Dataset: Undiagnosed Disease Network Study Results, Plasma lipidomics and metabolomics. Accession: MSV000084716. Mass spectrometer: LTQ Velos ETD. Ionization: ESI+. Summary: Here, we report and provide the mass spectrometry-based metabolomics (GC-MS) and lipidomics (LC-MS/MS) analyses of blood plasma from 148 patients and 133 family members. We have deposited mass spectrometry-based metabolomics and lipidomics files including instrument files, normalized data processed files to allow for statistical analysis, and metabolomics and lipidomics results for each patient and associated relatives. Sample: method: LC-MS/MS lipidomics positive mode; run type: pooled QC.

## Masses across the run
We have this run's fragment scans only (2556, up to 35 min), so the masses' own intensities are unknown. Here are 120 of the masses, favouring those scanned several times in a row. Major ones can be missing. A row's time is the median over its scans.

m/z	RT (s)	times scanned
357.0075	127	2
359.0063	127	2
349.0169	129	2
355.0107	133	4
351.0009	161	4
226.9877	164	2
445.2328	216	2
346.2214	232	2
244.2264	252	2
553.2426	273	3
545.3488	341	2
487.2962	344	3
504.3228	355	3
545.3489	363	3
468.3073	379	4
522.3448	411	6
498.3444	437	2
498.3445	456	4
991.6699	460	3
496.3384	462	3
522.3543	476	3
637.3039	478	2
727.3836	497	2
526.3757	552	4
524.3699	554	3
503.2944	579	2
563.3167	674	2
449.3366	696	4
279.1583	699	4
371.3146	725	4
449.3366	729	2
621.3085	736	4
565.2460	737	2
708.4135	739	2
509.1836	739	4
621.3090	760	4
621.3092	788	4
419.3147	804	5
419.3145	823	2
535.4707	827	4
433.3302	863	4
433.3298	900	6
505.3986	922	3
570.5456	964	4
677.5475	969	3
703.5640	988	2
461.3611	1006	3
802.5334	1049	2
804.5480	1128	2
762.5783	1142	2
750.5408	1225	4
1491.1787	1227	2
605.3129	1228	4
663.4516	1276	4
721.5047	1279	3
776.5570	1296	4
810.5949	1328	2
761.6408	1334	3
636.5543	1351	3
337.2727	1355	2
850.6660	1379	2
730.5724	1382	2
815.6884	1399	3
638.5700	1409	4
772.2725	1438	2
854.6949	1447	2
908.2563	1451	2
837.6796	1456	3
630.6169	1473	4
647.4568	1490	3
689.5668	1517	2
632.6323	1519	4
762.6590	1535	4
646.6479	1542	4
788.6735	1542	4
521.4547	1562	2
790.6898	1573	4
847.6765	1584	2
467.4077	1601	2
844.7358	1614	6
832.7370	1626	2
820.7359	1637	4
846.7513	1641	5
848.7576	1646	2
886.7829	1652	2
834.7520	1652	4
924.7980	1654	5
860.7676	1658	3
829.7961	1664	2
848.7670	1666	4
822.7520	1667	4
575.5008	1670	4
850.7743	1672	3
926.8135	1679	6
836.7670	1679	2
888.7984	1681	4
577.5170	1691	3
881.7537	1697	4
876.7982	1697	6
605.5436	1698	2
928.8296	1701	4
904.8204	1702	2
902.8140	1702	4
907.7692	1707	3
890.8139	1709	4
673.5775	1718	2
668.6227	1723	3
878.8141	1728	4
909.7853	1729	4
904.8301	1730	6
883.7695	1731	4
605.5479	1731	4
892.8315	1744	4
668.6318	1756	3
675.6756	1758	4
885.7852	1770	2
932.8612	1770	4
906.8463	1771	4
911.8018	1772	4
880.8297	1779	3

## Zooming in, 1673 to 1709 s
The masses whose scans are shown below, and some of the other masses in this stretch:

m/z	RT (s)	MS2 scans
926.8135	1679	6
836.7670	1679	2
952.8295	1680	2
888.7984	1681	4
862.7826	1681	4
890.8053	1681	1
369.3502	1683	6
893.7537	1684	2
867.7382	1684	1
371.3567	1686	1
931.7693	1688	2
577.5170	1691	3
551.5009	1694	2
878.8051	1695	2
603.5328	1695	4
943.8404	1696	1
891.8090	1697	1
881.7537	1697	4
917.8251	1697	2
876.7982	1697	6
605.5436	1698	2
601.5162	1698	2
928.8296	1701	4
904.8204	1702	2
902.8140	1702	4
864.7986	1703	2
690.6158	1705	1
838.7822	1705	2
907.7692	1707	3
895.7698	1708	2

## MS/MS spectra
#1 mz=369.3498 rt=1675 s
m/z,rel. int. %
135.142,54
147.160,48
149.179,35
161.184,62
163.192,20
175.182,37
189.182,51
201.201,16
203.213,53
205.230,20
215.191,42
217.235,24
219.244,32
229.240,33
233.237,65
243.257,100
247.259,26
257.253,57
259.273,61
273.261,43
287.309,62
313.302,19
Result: Tentative composition C27H45+. This scan alone may not settle the call. Much of the strong signal is not assigned to this ion.

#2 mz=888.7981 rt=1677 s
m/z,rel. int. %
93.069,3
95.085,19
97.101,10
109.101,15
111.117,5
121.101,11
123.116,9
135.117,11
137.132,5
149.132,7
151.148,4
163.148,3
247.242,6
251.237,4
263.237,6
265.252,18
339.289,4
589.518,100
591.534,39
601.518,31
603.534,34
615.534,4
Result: Level 3: TG 53:3 | C56H102O6 | [M+NH4]+.
Assigned peaks:
  95.085 C7H11+
  97.101 C7H13+
  109.101 C8H13+
  111.117 C8H15+
  121.101 C9H13+
  123.116 C9H15+
  135.117 C10H15+
  137.132 C10H17+
  149.132 C11H17+
  151.148 C11H19+
  247.242 C18H31+
  251.237 C17H31O+
  263.237 C18H31O+
  265.252 C18H33O+
  339.289 C21H39O3+
  589.518 C38H69O4+
  591.534 C38H71O4+
  601.518 C39H69O4+
  603.534 C39H71O4+

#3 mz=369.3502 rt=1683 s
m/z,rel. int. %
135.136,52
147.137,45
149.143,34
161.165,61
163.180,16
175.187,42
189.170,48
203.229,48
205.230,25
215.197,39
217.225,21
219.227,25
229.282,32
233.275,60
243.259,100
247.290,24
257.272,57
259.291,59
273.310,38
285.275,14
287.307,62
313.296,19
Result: Ion formula C27H45+; adduct and structure open. This scan alone may not settle the call. Much of the strong signal is not assigned to this ion.

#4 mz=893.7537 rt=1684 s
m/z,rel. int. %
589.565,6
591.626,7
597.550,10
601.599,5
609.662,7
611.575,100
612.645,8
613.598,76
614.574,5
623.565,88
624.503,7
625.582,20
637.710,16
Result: Elutes with scan 2, and the two masses fit one molecule, C56H102O6, as [M+NH4]+ there and [M+Na]+ here. The ion is then C56H102NaO6+.

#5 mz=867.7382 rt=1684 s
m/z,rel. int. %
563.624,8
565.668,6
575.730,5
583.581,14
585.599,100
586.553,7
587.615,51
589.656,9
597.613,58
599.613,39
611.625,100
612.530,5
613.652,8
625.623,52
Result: Ion formula C54H100NaO6+; adduct and structure open. This scan alone may not settle the call.

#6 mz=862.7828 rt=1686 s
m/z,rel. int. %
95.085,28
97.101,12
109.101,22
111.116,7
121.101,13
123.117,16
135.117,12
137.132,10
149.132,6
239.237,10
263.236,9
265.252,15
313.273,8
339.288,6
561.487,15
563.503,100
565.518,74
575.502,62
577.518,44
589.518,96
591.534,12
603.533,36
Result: [M+NH4]+ of TG 51:2, C54H100O6 (rule-based lipid annotation).
Assigned peaks:
  95.085 C7H11+
  97.101 C7H13+
  109.101 C8H13+
  111.116 C8H15+
  121.101 C9H13+
  123.117 C9H15+
  135.117 C10H15+
  137.132 C10H17+
  149.132 C11H17+
  239.237 C16H31O+
  263.236 C18H31O+
  265.252 C18H33O+
  313.273 C19H37O3+
  339.288 C21H39O3+
  561.487 C36H65O4+
  563.503 C36H67O4+
  565.518 C36H69O4+
  575.502 C37H67O4+
  577.518 C37H69O4+
  589.518 C38H69O4+
  591.534 C38H71O4+
  603.533 C39H71O4+

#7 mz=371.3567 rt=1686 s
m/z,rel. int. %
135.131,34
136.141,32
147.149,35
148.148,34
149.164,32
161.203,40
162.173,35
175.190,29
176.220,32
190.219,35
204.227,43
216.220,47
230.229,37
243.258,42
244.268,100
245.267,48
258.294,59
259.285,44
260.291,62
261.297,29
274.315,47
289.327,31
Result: Tentative composition C27H45+. The selected precursor is its M+2 isotope peak.

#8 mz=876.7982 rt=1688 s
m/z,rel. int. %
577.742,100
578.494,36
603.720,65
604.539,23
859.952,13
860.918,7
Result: Tentative composition C55H106NO6+.

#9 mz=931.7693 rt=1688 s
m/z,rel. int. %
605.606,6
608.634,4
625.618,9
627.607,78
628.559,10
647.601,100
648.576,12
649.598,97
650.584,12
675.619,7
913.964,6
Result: Ion formula C59H104NaO6+; adduct and structure open. This scan alone may not settle the call.

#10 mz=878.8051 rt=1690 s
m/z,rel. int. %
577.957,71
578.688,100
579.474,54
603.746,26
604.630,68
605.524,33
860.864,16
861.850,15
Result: Tentative composition C55H106NO6+. The selected precursor is its M+2 isotope peak.

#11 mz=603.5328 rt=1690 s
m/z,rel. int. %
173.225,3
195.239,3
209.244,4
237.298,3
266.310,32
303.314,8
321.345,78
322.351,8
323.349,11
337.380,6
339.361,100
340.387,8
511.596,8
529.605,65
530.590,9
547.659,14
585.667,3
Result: Tentative composition C39H71O4+.

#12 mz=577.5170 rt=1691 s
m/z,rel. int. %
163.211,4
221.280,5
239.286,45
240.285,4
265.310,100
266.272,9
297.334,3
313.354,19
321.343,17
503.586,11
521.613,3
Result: Ion formula C37H69O4+; adduct and structure open. This scan alone may not settle the call.

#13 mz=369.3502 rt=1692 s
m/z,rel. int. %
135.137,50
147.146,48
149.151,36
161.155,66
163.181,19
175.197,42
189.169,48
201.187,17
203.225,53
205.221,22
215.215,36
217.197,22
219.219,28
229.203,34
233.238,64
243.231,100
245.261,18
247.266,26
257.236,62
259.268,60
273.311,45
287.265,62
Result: Tentative composition C27H45+. This scan alone may not settle the call. Much of the strong signal is not assigned to this ion.

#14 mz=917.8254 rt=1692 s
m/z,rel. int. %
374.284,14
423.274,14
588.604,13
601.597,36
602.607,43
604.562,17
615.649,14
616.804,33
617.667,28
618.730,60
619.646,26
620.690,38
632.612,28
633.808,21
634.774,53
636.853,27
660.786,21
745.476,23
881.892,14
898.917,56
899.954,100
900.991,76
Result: Tentative composition C57H109N2O6+. Another ion of the same compound would help confirm this.

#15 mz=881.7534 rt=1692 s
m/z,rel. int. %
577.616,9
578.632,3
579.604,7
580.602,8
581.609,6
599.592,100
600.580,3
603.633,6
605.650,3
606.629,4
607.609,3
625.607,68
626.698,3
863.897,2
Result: Ion formula C55H102NaO6+; adduct and structure open. This scan alone may not settle the call.

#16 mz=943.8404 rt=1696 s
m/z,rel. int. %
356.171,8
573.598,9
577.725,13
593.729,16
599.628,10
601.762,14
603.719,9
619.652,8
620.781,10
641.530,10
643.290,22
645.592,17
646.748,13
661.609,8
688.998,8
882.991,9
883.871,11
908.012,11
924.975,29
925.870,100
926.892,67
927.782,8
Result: Tentative composition C59H111N2O6+. Another ion of the same compound would help confirm this.

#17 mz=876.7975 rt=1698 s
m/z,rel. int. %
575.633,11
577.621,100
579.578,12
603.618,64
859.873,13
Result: Ion formula C55H106NO6+; adduct and structure open. This scan alone may not settle the call.

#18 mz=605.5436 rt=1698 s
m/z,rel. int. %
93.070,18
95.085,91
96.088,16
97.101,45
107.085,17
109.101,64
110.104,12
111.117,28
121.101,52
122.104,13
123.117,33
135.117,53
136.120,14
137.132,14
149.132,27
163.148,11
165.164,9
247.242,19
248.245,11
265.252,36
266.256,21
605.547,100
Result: Low-mass fragments fit 165.164 C12H21+, 163.148 C12H19+, 149.132 C11H17+, 137.132 C10H17+, 135.117 C10H15+, 123.117 C9H15+, 121.101 C9H13+, 111.117 C8H15+, 109.101 C8H13+, 107.085 C8H11+, 97.101 C7H13+, 95.085 C7H11+, 93.070 C7H9+. Candidate ion formulas, none certain: C34H73N2O6+, score 0.09.

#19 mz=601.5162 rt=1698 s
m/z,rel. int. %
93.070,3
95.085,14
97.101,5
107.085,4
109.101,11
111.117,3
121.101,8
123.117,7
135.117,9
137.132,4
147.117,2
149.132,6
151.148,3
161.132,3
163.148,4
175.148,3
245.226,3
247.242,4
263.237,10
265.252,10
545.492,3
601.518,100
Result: Likely formula C39H70O5 ([M+H-H2O]+, ion C39H69O4+). (p = 0.85).
Assigned peaks:
  93.070 C7H9+
  95.085 C7H11+
  97.101 C7H13+
  107.085 C8H11+
  109.101 C8H13+
  111.117 C8H15+
  121.101 C9H13+
  123.117 C9H15+
  135.117 C10H15+
  137.132 C10H17+
  147.117 C11H15+
  149.132 C11H17+
  151.148 C11H19+
  161.132 C12H17+
  163.148 C12H19+
  175.148 C13H19+
  245.226 C18H29+
  247.242 C18H31+
  263.237 C18H31O+
  265.252 C18H33O+
  545.492 C36H65O3+ (C3H4O lost)
  601.518 C39H69O4+ precursor

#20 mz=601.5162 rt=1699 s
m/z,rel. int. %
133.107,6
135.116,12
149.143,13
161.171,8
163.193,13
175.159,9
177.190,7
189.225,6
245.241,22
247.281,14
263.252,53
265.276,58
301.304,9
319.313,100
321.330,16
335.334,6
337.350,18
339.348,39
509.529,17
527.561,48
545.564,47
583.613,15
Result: Tentative composition C39H69O4+. This scan alone may not settle the call.

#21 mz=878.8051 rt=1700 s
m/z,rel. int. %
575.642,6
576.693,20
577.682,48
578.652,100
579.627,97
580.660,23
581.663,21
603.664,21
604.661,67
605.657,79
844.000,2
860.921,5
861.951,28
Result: Tentative composition C55H106NO6+. The selected precursor is its M+2 isotope peak.

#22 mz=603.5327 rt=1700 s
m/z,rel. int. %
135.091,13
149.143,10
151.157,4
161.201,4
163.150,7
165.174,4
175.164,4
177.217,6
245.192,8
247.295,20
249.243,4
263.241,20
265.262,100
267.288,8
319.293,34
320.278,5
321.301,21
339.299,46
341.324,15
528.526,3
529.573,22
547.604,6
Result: Tentative composition C39H71O4+.

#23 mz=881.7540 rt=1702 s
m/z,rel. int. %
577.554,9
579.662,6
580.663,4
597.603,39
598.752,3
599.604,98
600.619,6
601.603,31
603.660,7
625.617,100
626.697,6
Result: Ion formula C55H102NaO6+; adduct and structure open. This scan alone may not settle the call.

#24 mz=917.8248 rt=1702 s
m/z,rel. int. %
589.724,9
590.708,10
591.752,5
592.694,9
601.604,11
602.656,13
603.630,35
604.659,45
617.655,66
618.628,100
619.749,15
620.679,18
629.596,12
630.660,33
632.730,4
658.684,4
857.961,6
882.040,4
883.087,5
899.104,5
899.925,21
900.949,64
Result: Tentative composition C57H109N2O6+. Another ion of the same compound would help confirm this.

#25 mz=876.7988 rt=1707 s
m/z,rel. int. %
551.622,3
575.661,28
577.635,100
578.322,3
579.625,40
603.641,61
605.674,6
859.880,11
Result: Ion formula C55H106NO6+; adduct and structure open. This scan alone may not settle the call.

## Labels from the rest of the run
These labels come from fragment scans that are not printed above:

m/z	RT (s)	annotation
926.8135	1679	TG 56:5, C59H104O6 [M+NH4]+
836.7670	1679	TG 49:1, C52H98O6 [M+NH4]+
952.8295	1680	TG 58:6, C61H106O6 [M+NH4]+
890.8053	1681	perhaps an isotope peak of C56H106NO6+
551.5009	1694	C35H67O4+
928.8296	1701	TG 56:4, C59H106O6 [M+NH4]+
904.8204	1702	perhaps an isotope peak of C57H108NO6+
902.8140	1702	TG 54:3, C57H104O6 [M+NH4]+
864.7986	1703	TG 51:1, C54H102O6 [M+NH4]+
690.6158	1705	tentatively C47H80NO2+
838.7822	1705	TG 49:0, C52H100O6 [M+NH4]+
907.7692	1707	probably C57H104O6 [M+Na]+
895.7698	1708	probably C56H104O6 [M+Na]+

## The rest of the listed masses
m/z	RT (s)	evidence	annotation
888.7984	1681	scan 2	TG 53:3, C56H102O6 [M+NH4]+
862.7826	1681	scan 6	TG 51:2, C54H100O6 [M+NH4]+
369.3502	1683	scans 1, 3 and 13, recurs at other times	tentatively C27H45+ (the spectrum may be mixed) (perhaps background, or a peak's tail)
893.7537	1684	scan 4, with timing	probably [M+Na]+ of the molecule that gives 888.7984 (TG 53:3)
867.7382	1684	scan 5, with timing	probably [M+Na]+ of the molecule that gives 862.7826 (TG 51:2)
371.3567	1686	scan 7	perhaps an isotope peak of C27H45+
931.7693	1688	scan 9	probably C59H104NaO6+
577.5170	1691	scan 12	probably C37H69O4+
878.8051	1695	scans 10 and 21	perhaps an isotope peak of C55H106NO6+
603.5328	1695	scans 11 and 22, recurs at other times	tentatively C39H71O4+ (perhaps background, or a peak's tail)
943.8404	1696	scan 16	tentatively C59H111N2O6+
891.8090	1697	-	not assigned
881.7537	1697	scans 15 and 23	probably C55H102NaO6+
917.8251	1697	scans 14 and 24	tentatively C57H109N2O6+
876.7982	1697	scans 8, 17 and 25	tentatively C55H106NO6+
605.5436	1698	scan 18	not assigned
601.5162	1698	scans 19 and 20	probably C39H70O5 [M+H-H2O]+

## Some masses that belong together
- At 1681 s, 2 masses probably come from one molecule, TG 53:3 (C56H102O6): 888.7984 [M+NH4]+ and 893.7537 [M+Na]+.
- At 1681 s, 2 masses probably come from one molecule, TG 51:2 (C54H100O6): 862.7826 [M+NH4]+ and 867.7382 [M+Na]+.